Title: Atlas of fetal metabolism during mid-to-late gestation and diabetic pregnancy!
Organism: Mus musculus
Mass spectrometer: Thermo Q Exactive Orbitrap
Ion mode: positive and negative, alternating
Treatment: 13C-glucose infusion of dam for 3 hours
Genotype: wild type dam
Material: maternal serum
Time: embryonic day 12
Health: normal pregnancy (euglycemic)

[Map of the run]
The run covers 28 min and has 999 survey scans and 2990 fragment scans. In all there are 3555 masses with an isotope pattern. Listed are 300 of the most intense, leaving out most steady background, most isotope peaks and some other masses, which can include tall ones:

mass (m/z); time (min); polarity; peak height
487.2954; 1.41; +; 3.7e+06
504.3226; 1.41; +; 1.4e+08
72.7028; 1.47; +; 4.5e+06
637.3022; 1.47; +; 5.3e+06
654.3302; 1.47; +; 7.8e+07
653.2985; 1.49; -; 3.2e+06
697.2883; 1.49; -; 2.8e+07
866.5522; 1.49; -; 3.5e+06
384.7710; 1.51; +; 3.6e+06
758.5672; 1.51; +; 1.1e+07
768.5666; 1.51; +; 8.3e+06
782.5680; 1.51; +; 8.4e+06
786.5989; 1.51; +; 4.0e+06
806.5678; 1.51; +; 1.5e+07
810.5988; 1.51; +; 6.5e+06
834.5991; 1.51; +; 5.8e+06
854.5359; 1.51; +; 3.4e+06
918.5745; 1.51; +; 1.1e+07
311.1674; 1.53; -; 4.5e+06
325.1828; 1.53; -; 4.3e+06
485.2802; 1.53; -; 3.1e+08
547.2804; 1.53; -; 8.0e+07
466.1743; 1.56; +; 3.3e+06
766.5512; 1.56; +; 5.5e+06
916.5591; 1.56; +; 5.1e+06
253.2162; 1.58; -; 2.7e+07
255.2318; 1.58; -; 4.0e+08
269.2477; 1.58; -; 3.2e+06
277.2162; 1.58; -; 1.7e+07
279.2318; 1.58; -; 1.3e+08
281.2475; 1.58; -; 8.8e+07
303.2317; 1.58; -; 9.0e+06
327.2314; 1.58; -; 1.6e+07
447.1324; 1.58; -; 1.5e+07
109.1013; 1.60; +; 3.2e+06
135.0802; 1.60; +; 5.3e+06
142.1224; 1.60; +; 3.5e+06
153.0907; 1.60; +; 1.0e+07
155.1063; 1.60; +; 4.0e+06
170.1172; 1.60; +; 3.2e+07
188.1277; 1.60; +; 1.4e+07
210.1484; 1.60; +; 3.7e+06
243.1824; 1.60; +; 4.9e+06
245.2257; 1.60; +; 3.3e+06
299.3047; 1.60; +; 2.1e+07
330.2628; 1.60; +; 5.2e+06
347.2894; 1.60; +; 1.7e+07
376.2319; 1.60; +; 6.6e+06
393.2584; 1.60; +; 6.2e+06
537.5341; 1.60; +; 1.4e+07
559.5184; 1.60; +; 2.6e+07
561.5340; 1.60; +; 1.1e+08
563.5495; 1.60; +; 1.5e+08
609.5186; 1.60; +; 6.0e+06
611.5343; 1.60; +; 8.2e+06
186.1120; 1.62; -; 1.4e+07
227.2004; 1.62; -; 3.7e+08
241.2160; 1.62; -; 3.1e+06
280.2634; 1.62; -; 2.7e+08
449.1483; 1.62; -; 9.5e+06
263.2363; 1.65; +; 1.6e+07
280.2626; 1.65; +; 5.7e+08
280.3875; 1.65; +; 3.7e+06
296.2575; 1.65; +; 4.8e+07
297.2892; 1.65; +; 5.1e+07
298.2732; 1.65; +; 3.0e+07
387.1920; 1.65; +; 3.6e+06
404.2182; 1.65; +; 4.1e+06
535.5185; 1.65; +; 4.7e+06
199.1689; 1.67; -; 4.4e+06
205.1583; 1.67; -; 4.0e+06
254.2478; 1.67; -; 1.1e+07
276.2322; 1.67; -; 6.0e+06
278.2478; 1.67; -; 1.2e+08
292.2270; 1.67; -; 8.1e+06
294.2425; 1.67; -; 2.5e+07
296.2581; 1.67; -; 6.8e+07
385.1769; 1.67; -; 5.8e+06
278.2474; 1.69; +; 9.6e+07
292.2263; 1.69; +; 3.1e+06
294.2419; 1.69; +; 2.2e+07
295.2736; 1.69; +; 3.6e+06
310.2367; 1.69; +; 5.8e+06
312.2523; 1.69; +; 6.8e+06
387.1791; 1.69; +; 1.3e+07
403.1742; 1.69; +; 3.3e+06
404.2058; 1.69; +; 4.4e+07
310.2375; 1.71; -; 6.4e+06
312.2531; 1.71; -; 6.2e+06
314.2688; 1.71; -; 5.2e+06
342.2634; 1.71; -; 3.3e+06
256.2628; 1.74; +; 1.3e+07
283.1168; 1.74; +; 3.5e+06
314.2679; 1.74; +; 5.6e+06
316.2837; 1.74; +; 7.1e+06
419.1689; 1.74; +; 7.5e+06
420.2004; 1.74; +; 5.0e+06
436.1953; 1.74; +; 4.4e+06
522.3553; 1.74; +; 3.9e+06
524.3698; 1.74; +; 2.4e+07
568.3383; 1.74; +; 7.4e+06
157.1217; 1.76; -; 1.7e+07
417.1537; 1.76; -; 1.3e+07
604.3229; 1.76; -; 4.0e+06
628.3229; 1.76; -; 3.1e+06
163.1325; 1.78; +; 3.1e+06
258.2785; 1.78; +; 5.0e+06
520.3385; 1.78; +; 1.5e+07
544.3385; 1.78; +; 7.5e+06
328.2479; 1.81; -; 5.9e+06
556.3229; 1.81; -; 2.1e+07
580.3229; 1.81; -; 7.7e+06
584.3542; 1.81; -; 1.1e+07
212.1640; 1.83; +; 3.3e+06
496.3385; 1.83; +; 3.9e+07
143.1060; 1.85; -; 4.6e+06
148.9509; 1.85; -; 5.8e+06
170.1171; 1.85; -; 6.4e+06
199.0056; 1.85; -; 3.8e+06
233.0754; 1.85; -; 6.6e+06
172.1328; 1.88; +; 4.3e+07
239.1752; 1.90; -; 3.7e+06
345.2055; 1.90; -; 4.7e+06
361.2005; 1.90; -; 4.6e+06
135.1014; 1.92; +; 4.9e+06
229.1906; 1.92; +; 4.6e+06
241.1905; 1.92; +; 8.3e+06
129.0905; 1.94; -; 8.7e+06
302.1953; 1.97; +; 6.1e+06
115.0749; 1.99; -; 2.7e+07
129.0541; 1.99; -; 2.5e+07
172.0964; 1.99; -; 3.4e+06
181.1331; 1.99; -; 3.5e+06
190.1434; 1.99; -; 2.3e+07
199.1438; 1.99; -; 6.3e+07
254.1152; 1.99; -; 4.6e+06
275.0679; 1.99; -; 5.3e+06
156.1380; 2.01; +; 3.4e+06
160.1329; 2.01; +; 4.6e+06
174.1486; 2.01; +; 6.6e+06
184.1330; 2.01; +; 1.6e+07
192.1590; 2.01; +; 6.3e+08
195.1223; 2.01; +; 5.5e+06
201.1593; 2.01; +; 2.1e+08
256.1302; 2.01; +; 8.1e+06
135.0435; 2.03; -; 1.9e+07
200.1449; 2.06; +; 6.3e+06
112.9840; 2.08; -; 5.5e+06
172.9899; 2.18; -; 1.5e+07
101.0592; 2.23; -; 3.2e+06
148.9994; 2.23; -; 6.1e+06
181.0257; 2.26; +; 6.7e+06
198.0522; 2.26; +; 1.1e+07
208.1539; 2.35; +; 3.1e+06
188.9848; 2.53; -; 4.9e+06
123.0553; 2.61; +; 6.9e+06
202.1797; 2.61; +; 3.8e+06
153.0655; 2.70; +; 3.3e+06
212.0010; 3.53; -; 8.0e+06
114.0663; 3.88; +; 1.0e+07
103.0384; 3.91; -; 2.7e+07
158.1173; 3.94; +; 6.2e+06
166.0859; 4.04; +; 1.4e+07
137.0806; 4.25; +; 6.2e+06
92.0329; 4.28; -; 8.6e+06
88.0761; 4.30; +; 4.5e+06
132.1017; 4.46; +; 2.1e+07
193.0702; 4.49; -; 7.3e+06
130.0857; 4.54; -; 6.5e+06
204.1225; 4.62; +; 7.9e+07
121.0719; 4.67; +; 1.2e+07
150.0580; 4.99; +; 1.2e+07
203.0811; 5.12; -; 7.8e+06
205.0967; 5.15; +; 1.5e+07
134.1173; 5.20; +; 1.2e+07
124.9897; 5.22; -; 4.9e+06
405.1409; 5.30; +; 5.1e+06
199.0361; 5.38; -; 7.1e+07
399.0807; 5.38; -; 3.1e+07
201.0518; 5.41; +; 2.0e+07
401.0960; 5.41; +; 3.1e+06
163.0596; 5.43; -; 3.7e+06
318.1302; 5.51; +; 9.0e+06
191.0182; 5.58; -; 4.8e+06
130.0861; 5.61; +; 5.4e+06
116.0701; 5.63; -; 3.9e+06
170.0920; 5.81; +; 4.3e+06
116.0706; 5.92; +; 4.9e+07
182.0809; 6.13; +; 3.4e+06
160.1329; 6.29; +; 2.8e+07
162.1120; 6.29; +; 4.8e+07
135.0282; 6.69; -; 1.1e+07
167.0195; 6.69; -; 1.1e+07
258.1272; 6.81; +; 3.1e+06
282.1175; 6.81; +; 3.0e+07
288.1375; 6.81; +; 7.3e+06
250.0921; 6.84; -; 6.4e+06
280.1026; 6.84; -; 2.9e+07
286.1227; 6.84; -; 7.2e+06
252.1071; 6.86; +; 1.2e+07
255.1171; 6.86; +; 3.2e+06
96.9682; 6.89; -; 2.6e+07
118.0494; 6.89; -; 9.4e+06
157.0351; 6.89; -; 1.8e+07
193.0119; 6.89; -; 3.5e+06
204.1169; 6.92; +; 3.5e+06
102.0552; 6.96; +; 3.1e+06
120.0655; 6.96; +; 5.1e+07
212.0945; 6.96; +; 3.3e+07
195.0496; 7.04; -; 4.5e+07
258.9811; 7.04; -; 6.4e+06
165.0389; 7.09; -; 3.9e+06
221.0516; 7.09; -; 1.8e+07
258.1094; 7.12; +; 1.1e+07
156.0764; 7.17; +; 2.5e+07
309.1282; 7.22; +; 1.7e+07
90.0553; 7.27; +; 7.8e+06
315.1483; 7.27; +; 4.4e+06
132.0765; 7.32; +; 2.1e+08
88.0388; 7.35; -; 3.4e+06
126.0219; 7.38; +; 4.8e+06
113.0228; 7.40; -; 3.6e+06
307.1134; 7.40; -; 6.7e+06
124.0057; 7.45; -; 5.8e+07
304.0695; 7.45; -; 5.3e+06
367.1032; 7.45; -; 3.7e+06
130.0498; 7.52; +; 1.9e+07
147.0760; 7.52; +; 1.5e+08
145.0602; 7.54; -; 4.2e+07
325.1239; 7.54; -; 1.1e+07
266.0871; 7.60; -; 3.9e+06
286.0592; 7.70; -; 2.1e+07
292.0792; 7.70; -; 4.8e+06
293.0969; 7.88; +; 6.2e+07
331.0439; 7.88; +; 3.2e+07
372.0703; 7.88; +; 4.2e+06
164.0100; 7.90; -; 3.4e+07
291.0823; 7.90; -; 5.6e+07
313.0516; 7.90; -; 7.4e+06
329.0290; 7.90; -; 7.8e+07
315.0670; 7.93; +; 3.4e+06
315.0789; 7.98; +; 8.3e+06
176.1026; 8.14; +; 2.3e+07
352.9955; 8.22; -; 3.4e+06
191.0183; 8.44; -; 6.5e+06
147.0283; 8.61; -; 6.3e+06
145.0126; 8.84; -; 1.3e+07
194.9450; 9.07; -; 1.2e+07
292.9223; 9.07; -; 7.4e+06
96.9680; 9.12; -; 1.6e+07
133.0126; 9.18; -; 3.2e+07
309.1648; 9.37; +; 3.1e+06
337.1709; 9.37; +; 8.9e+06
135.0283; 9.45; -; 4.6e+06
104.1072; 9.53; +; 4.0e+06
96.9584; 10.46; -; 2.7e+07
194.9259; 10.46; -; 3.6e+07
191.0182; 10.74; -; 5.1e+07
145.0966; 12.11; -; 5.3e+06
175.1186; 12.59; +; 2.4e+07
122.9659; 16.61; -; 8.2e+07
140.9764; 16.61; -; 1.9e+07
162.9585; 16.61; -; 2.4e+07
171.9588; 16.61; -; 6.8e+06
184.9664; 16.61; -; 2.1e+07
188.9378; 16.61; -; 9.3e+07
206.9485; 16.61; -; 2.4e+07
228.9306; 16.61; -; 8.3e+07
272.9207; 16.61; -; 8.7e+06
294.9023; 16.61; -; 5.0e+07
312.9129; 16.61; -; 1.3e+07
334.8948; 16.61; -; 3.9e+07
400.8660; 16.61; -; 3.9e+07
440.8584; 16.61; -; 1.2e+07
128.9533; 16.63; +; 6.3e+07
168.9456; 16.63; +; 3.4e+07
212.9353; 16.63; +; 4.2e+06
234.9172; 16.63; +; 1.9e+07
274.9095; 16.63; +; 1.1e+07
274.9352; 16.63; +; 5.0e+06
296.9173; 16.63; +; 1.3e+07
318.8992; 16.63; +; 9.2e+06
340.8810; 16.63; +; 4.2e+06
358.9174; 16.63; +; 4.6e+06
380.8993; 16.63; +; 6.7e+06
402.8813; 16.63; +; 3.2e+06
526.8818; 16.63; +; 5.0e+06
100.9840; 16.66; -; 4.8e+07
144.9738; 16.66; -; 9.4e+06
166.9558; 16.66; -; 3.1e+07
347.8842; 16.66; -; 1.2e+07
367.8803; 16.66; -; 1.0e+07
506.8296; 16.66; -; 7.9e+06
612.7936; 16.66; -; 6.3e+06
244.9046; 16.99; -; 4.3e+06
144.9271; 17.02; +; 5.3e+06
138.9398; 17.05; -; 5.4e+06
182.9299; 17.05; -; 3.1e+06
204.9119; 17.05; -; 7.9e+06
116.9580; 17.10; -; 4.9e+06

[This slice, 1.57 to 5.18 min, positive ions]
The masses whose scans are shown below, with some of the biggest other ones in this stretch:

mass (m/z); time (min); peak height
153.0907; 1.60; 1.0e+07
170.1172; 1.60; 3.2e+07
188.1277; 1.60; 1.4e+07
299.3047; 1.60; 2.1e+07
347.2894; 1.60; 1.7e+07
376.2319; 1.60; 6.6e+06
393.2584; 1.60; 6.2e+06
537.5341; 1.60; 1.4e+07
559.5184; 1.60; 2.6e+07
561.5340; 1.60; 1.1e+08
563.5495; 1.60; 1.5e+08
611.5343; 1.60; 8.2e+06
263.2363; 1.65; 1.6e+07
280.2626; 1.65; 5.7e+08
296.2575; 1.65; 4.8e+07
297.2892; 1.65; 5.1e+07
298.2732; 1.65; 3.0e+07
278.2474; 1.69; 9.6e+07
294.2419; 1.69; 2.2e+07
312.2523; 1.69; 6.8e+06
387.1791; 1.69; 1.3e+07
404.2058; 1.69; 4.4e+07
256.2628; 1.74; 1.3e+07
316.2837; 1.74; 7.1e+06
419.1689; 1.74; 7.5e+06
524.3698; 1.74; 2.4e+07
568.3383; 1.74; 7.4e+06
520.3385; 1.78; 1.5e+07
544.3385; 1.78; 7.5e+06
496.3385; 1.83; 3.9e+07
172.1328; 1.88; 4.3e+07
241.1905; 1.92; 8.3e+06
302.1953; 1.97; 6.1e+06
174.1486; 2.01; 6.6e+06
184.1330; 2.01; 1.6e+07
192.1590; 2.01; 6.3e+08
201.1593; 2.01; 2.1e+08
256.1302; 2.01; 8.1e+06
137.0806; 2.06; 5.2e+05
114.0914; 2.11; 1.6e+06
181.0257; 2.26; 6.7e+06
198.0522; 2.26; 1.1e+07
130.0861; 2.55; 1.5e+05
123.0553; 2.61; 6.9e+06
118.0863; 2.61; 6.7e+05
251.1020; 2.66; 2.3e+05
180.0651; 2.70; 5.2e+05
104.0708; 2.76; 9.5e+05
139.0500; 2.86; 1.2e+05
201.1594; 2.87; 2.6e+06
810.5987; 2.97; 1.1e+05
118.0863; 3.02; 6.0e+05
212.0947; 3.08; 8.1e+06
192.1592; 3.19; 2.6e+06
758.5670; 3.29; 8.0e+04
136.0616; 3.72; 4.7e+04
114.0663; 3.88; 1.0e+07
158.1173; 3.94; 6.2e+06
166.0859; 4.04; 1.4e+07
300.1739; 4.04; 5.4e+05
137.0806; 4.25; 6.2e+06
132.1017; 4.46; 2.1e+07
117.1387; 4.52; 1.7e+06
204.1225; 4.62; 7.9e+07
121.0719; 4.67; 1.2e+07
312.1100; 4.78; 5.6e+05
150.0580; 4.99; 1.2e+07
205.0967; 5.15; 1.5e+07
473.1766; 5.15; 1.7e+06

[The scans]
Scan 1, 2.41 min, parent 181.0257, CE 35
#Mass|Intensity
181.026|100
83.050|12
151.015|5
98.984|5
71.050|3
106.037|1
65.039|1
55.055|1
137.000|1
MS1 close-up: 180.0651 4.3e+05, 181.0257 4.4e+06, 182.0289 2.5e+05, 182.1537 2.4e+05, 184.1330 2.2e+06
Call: C5H10O5P+; most likely C5H9O5P as [M+H]+. No structure assigned.
Peak assignments:
- 181.026 C5H10O5P+ precursor
- 151.015 C4H8O4P+
- 137.000 C3H6O4P+
- 98.984 H4O4P+
- 83.050 C5H7O+
- 71.050 C4H7O+
- 65.039 C5H5+
- 55.055 C4H7+
Candidates for C5H9O5P [M+H]+, with the chance of each:
- O=P12OCC(CO)(CO1)CO2 (0.31)
- O=P1(O)OCC2(COC2)CO1 (in silico) (0.06)
- not listed (0.63)

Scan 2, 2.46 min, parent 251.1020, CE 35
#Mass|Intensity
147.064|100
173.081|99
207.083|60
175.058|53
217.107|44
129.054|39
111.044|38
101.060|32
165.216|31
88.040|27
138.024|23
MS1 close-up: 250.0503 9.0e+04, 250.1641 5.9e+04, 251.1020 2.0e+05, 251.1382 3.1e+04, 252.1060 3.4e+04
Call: Best ion formula, uncertain: C7H20N2NaO4S+. This ion alone may not settle the call.

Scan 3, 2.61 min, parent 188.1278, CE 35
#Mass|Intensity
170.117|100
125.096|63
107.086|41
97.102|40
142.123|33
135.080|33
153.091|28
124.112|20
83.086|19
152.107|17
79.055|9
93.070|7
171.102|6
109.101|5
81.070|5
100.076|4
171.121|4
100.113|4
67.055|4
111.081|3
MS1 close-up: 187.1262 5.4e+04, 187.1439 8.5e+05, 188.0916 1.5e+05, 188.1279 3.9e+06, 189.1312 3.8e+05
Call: Tentatively 9-amino-9-oxononanoic acid, NC(=O)CCCCCCCC(=O)O (C9H17NO3, [M+H]+). Likely class: Fatty Acyls.
Peak assignments:
- 171.102 C9H15O3+
- 170.117 C9H16NO2+
- 153.091 C9H13O2+
- 152.107 C9H14NO+
- 142.123 C8H16NO+
- 135.080 C9H11O+
- 125.096 C8H13O+
- 124.112 C8H14N+
- 109.101 C8H13+
- 107.086 C8H11+
- 100.076 C5H10NO+
- 97.102 C7H13+
- 93.070 C7H9+
- 83.086 C6H11+
- 81.070 C6H9+
- 79.055 C6H7+
Candidates for C9H17NO3 [M+H]+, with the chance of each:
- 9-amino-9-oxononanoic acid, NC(=O)CCCCCCCC(=O)O (0.53)
- 8-amino-7-oxononanoic acid, CC(N)C(=O)CCCCCC(=O)O (0.07)
- 8-amino-2-methyl-8-oxooctanoic acid, CC(CCCCCC(N)=O)C(=O)O (0.05)
- not listed (0.35)

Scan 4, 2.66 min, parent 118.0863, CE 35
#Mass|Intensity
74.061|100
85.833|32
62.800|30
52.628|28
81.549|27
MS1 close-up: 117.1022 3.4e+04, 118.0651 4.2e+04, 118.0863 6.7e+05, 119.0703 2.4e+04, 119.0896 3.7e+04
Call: Composition C5H12NO2+; not identified further. A better scan would help confirm this. Much of the strong signal is not assigned to this ion.

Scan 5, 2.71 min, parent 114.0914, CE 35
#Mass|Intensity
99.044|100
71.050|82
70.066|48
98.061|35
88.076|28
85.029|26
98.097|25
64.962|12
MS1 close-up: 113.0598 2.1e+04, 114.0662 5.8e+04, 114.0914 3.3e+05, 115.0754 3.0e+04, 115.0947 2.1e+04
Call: Composition C6H12NO+; not identified further.
Peak assignments:
- 98.061 C5H8NO+
- 88.076 C4H10NO+
- 71.050 C4H7O+
- 70.066 C4H8N+

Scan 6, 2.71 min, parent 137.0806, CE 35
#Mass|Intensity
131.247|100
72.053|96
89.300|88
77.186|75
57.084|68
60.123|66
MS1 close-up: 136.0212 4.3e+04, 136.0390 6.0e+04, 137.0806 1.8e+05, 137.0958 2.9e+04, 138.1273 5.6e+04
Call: Best ion formula, uncertain: C5H13O4+. A better scan would help confirm this. Much of the strong signal is not assigned to this ion.

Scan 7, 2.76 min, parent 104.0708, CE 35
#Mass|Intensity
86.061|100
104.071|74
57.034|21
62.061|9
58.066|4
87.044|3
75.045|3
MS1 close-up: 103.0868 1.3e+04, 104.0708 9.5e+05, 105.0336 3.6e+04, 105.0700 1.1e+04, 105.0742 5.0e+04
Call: [M+H]+ of C4H9NO2; a weak lead is 3-aminoisobutanoic acid, CC(CN)C(=O)O or something close to it.
Peak assignments:
- 104.071 C4H10NO2+ precursor
- 86.061 C4H8NO+
- 62.061 C2H8NO+
- 58.066 C3H8N+
- 57.034 C3H5O+
Candidates for C4H9NO2 [M+H]+, with the chance of each:
- 3-aminoisobutanoic acid, CC(CN)C(=O)O (0.40)
- not listed (0.60)

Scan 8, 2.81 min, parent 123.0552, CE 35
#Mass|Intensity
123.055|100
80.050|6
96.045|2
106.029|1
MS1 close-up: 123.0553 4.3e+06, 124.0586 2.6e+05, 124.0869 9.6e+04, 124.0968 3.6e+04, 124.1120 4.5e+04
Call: Likely Nicotinamide, NC(=O)c1cccnc1 (C6H6N2O, [M+H]+). Likely class: Pyridines and derivatives.
Peak assignments:
- 123.055 C6H7N2O+ precursor
- 106.029 C6H4NO+
- 96.045 C5H6NO+
- 80.050 C5H6N+
Candidates for C6H6N2O [M+H]+, with the chance of each:
- Nicotinamide, NC(=O)c1cccnc1 (0.88)
- not listed (0.12)

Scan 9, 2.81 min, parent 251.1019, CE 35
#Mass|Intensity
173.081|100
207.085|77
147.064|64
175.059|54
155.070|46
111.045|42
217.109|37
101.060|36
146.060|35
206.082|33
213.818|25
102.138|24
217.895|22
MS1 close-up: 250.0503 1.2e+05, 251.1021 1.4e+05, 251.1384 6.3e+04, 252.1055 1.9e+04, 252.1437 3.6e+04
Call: Best ion formula, uncertain: C12H15N2O4+. A better scan would help confirm this.

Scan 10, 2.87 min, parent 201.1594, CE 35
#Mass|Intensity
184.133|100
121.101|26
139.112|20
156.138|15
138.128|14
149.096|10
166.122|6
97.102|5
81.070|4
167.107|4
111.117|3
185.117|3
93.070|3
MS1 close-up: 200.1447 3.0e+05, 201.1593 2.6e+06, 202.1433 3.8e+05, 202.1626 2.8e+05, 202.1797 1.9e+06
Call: Tentatively decanediamide, NC(=O)CCCCCCCCC(N)=O (C10H20N2O2, [M+H]+). Likely class: Fatty Acyls.
Peak assignments:
- 184.133 C10H18NO2+
- 166.122 C10H16NO+
- 156.138 C9H18NO+
- 139.112 C9H15O+
- 138.128 C9H16N+
- 121.101 C9H13+
- 97.102 C7H13+
Candidates for C10H20N2O2 [M+H]+, with the chance of each:
- decanediamide, NC(=O)CCCCCCCCC(N)=O (0.63)
- 2-methylnonanediamide, CC(CCCCCCC(N)=O)C(N)=O (0.03)
- not listed (0.34)

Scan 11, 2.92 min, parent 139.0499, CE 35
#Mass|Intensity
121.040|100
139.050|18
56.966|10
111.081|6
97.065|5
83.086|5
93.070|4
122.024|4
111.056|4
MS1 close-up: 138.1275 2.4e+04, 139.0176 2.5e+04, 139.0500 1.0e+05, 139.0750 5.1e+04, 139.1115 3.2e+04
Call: Composition C6H7N2O2+; not identified further. A better scan would help confirm this. The spectrum may be mixed.
Peak assignments:
- 139.050 C6H7N2O2+ precursor
- 122.024 C6H4NO2+
- 121.040 C6H5N2O+
Candidates for C6H6N2O2 [M+H]+, with the chance of each:
- Urocanic acid, O=C(O)C=Cc1cnc[nH]1 (0.29)
- 2-aminonicotinic acid, Nc1ncccc1C(=O)O (0.11)
- Nicoxamat, O=C(NO)c1cccnc1 (0.09)
- not listed (0.51)

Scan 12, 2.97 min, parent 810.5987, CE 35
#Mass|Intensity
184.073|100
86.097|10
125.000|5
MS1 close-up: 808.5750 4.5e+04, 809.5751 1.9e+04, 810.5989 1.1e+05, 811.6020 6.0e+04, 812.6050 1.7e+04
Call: [M+H]+ of PC 38:4, C46H84NO8P (rule-based lipid annotation). Only the total of carbons and double bonds is known.
Peak assignments:
- 184.073 C5H15NO4P+
- 125.000 C2H6O4P+
- 86.097 C5H12N+

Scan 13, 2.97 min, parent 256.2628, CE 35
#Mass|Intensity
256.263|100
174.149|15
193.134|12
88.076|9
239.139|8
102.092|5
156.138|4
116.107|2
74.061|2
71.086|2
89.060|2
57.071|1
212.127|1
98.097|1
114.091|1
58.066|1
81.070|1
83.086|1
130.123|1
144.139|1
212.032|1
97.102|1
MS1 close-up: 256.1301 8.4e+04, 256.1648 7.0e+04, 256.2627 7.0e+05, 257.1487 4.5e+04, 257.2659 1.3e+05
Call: Likely Palmitamide, CCCCCCCCCCCCCCCC(N)=O or a close isomer (C16H33NO, [M+H]+).

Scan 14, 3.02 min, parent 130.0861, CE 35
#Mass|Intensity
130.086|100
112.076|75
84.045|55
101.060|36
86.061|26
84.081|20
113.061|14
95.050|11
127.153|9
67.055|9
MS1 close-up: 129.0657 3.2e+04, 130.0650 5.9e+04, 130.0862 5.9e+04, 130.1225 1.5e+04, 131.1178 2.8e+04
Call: C6H12NO2+; most likely C6H11NO2 as [M+H]+. No structure assigned. The spectrum may be mixed.
Peak assignments:
- 130.086 C6H12NO2+ precursor
- 113.061 C6H9O2+
- 112.076 C6H10NO+
- 101.060 C5H9O2+
- 95.050 C6H7O+
- 86.061 C4H8NO+
- 84.081 C5H10N+
- 84.045 C4H6NO+
- 67.055 C5H7+

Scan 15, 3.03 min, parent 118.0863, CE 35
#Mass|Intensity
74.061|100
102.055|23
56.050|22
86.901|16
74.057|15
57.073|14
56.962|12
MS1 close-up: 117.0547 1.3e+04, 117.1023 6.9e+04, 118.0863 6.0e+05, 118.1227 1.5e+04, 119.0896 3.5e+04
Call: Composition C5H12NO2+; not identified further.
Peak assignments:
- 102.055 C4H8NO2+
- 74.061 C3H8NO+
- 56.050 C3H6N+

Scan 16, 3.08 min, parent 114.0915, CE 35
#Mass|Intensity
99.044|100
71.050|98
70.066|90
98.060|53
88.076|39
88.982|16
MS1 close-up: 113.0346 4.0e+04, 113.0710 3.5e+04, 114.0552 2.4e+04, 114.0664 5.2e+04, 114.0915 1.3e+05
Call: Composition C6H12NO+; not identified further.
Peak assignments:
- 98.060 C5H8NO+
- 88.076 C4H10NO+
- 71.050 C4H7O+
- 70.066 C4H8N+

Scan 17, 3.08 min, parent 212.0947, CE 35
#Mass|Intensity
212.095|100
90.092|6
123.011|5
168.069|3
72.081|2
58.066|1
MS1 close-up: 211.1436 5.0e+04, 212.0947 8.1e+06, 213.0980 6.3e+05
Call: Composition C7H18NO4S+; not identified further. Likely class: Organic sulfonic acids and derivatives.
Peak assignments:
- 212.095 C7H18NO4S+ precursor
- 168.069 C5H14NO3S+
- 123.011 C3H7O3S+
- 90.092 C4H12NO+
- 72.081 C4H10N+
- 58.066 C3H8N+

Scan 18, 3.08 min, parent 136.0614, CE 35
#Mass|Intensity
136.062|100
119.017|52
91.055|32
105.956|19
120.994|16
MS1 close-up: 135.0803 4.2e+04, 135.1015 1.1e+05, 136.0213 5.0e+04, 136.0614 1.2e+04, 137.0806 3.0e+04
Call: Best ion formula, uncertain: C5H6N5+. The spectrum may be mixed.

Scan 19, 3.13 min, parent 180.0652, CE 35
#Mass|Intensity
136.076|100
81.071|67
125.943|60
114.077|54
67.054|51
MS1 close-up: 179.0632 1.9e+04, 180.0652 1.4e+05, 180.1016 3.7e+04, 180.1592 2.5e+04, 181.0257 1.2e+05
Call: Best ion formula, uncertain: C9H10NO3+.
Peak assignments:
- 136.076 C8H10NO+
- 81.071 C6H9+
- 67.054 C5H7+
Candidates for C9H9NO3 [M+H]+, with the chance of each:
- 4-Acetamidobenzoic acid, CC(=O)Nc1ccc(C(=O)O)cc1 (0.27)
- not listed (0.73)

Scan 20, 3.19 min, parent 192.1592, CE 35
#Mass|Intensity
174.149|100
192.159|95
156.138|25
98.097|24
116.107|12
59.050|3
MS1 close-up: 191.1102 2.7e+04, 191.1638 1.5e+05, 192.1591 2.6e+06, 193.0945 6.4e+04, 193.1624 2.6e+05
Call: [M+H]+, C9H21NO3, OC(C)CN(CC(C)O)CC(C)O, Triisopropanolamine [level 2].
Peak assignments:
- 192.159 C9H22NO3+ precursor
- 174.149 C9H20NO2+
- 156.138 C9H18NO+
- 116.107 C6H14NO+
- 98.097 C6H12N+
- 59.050 C3H7O+

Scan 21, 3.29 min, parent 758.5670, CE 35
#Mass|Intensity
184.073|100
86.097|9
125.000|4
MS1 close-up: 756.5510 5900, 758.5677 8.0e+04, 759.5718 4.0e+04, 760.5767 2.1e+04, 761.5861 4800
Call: [M+H]+ of PC 34:2, C42H80NO8P (rule-based lipid annotation).
Peak assignments:
- 184.073 C5H15NO4P+
- 125.000 C2H6O4P+
- 86.097 C5H12N+

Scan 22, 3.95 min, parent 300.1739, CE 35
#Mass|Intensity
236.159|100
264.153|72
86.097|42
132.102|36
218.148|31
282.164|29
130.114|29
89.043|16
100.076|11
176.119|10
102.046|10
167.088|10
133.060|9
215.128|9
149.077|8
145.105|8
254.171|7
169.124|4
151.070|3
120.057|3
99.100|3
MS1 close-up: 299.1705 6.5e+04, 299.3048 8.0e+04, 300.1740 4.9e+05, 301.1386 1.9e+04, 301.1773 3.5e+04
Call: Mass differences fit H2O to 282.164, 2 H2O to 264.153, CH2O2 + H2O to 236.159. Low-mass fragments fit 100.076 C5H10NO+, 86.097 C5H12N+. No confident formula. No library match.

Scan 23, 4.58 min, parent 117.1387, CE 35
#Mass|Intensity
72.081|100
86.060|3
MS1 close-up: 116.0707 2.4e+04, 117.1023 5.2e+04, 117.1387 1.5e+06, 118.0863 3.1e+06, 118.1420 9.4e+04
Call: C6H17N2+; most likely C6H16N2 as [M+H]+. No structure assigned. Likely class: Organonitrogen compounds.
Peak assignments:
- 72.081 C4H10N+
Candidates for C6H16N2 [M+H]+, with the chance of each:
- Tetramethylethylenediamine, CN(C)CCN(C)C (0.39)
- N,N'-Diethylethylenediamine, CCNCCNCC (0.24)
- 1-N-ethyl-1-N',1-N'-dimethylethane-1,1-diamine, CCNC(C)N(C)C (0.06)
- not listed (0.31)

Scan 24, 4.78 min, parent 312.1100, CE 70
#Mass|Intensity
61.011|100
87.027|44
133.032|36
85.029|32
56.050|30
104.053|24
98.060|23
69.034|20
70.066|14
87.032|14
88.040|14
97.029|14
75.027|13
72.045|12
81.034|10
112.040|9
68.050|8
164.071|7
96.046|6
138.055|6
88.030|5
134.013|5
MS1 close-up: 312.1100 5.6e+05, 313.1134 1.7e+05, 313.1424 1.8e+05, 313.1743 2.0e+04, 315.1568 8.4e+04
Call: Low-mass fragments fit 112.040 C5H6NO2+, 97.029 C5H5O2+, 88.040 C3H6NO2+, 85.029 C4H5O2+, 81.034 C5H5O+, 72.045 C3H6NO+, 70.066 C4H8N+, 69.034 C4H5O+, 68.050 C4H6N+, 56.050 C3H6N+. No confident formula. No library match.

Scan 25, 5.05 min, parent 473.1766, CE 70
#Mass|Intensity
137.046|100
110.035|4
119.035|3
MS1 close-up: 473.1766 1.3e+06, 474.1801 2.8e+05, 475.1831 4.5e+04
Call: No confident formula. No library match.

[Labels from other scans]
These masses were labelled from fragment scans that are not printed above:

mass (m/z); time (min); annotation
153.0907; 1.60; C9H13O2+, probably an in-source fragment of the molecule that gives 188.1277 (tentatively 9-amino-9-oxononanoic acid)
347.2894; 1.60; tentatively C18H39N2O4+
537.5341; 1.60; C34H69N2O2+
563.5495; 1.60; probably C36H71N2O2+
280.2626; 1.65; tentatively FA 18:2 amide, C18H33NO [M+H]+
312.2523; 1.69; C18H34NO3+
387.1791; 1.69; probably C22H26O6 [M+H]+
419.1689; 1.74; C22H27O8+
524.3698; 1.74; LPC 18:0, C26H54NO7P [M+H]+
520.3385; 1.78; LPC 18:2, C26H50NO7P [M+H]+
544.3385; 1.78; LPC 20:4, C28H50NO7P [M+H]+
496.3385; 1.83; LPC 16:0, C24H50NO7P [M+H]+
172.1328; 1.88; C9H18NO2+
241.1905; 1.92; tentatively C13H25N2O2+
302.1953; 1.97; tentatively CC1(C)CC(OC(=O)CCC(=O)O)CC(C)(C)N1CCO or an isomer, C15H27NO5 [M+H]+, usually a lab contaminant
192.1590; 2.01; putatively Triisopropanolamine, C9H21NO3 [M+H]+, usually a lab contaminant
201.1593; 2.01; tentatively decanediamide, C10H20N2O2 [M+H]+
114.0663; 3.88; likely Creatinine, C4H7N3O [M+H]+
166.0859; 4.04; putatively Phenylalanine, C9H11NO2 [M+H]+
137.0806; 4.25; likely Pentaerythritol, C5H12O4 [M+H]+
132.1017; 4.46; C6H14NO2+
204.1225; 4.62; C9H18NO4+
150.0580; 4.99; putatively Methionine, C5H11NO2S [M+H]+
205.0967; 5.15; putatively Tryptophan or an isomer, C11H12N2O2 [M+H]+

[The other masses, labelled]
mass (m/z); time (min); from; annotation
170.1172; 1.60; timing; probably [M+H-H2O]+ of the molecule that gives 188.1277 (tentatively 9-amino-9-oxononanoic acid)
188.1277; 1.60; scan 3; tentatively 9-amino-9-oxononanoic acid, C9H17NO3 [M+H]+
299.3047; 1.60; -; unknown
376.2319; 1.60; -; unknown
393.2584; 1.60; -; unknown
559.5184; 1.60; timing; probably [2M+H]+ of the molecule that gives 280.2626 (tentatively FA 18:2 amide)
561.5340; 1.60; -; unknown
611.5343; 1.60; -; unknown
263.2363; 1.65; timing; probably [M+H-NH3]+ of the molecule that gives 280.2626 (tentatively FA 18:2 amide)
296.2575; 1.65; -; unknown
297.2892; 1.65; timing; probably [M+NH4]+ of the molecule that gives 280.2626 (tentatively FA 18:2 amide)
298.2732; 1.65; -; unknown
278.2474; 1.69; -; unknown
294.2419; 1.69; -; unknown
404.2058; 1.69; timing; probably [M+NH4]+ of the molecule that gives 387.1791 (C22H26O6)
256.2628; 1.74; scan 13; likely Palmitamide or an isomer, C16H33NO [M+H]+, usually a lab contaminant
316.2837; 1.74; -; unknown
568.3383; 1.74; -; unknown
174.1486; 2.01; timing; probably [M+H-H2O]+ of the molecule that gives 192.1590 (putatively Triisopropanolamine), usually a lab contaminant
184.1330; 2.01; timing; probably [M+H-NH3]+ of the molecule that gives 201.1593 (tentatively decanediamide)
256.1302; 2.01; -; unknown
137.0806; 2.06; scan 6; tentatively C5H13O4+ (the spectrum may be mixed)
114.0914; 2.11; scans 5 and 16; C6H12NO+
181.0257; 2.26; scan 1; probably C5H9O5P [M+H]+
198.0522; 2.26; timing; probably [M+NH4]+ of the molecule that gives 181.0257 (C5H9O5P)
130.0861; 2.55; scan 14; probably C6H11NO2 [M+H]+ (the spectrum may be mixed)
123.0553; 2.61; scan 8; likely Nicotinamide, C6H6N2O [M+H]+
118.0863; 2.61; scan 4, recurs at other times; probably C5H12NO2+ (the spectrum may be mixed) (perhaps background, or a peak's tail)
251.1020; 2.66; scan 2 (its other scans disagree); tentatively C7H20N2NaO4S+
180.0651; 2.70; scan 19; tentatively C9H10NO3+
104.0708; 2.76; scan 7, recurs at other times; tentatively 3-aminoisobutanoic acid or an isomer, C4H9NO2 [M+H]+ (perhaps background, or a peak's tail)
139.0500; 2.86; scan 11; probably C6H7N2O2+ (the spectrum may be mixed)
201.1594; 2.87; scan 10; tentatively decanediamide, C10H20N2O2 [M+H]+
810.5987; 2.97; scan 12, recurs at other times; PC 38:4, C46H84NO8P [M+H]+ (perhaps background, or a peak's tail)
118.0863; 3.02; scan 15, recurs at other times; C5H12NO2+ (perhaps background, or a peak's tail)
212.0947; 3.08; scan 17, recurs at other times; C7H18NO4S+ (perhaps background, or a peak's tail)
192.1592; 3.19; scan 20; putatively Triisopropanolamine, C9H21NO3 [M+H]+, usually a lab contaminant
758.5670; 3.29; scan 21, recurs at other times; PC 34:2, C42H80NO8P [M+H]+ (perhaps background, or a peak's tail)
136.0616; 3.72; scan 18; tentatively C5H6N5+ (the spectrum may be mixed)
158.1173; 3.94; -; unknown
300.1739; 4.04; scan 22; unknown
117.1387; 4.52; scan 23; probably C6H16N2 [M+H]+
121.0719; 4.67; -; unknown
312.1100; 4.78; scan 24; unknown
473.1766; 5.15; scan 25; unknown

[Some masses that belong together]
- At 1.60 min, 3 masses probably come from one molecule, tentatively 9-amino-9-oxononanoic acid (C9H17NO3): 188.1277 [M+H]+, 170.1172 [M+H-H2O]+ and 153.0907 fragment.
- At 1.65 min, 4 masses probably come from one molecule, tentatively FA 18:2 amide (C18H33NO): 280.2626 [M+H]+, 297.2892 [M+NH4]+, 559.5184 [2M+H]+ and 263.2363 [M+H-NH3]+.
- At 1.69 min, 2 masses probably come from one molecule, C22H26O6: 387.1791 [M+H]+ and 404.2058 [M+NH4]+.
- At 2.01 min, 2 masses probably come from one molecule, putatively Triisopropanolamine (C9H21NO3), usually a lab contaminant: 192.1590 [M+H]+ and 174.1486 [M+H-H2O]+.
- At 2.01 min, 2 masses probably come from one molecule, tentatively decanediamide (C10H20N2O2): 201.1593 [M+H]+ and 184.1330 [M+H-NH3]+.
- At 2.26 min, 2 masses probably come from one molecule, C5H9O5P: 181.0257 [M+H]+ and 198.0522 [M+NH4]+.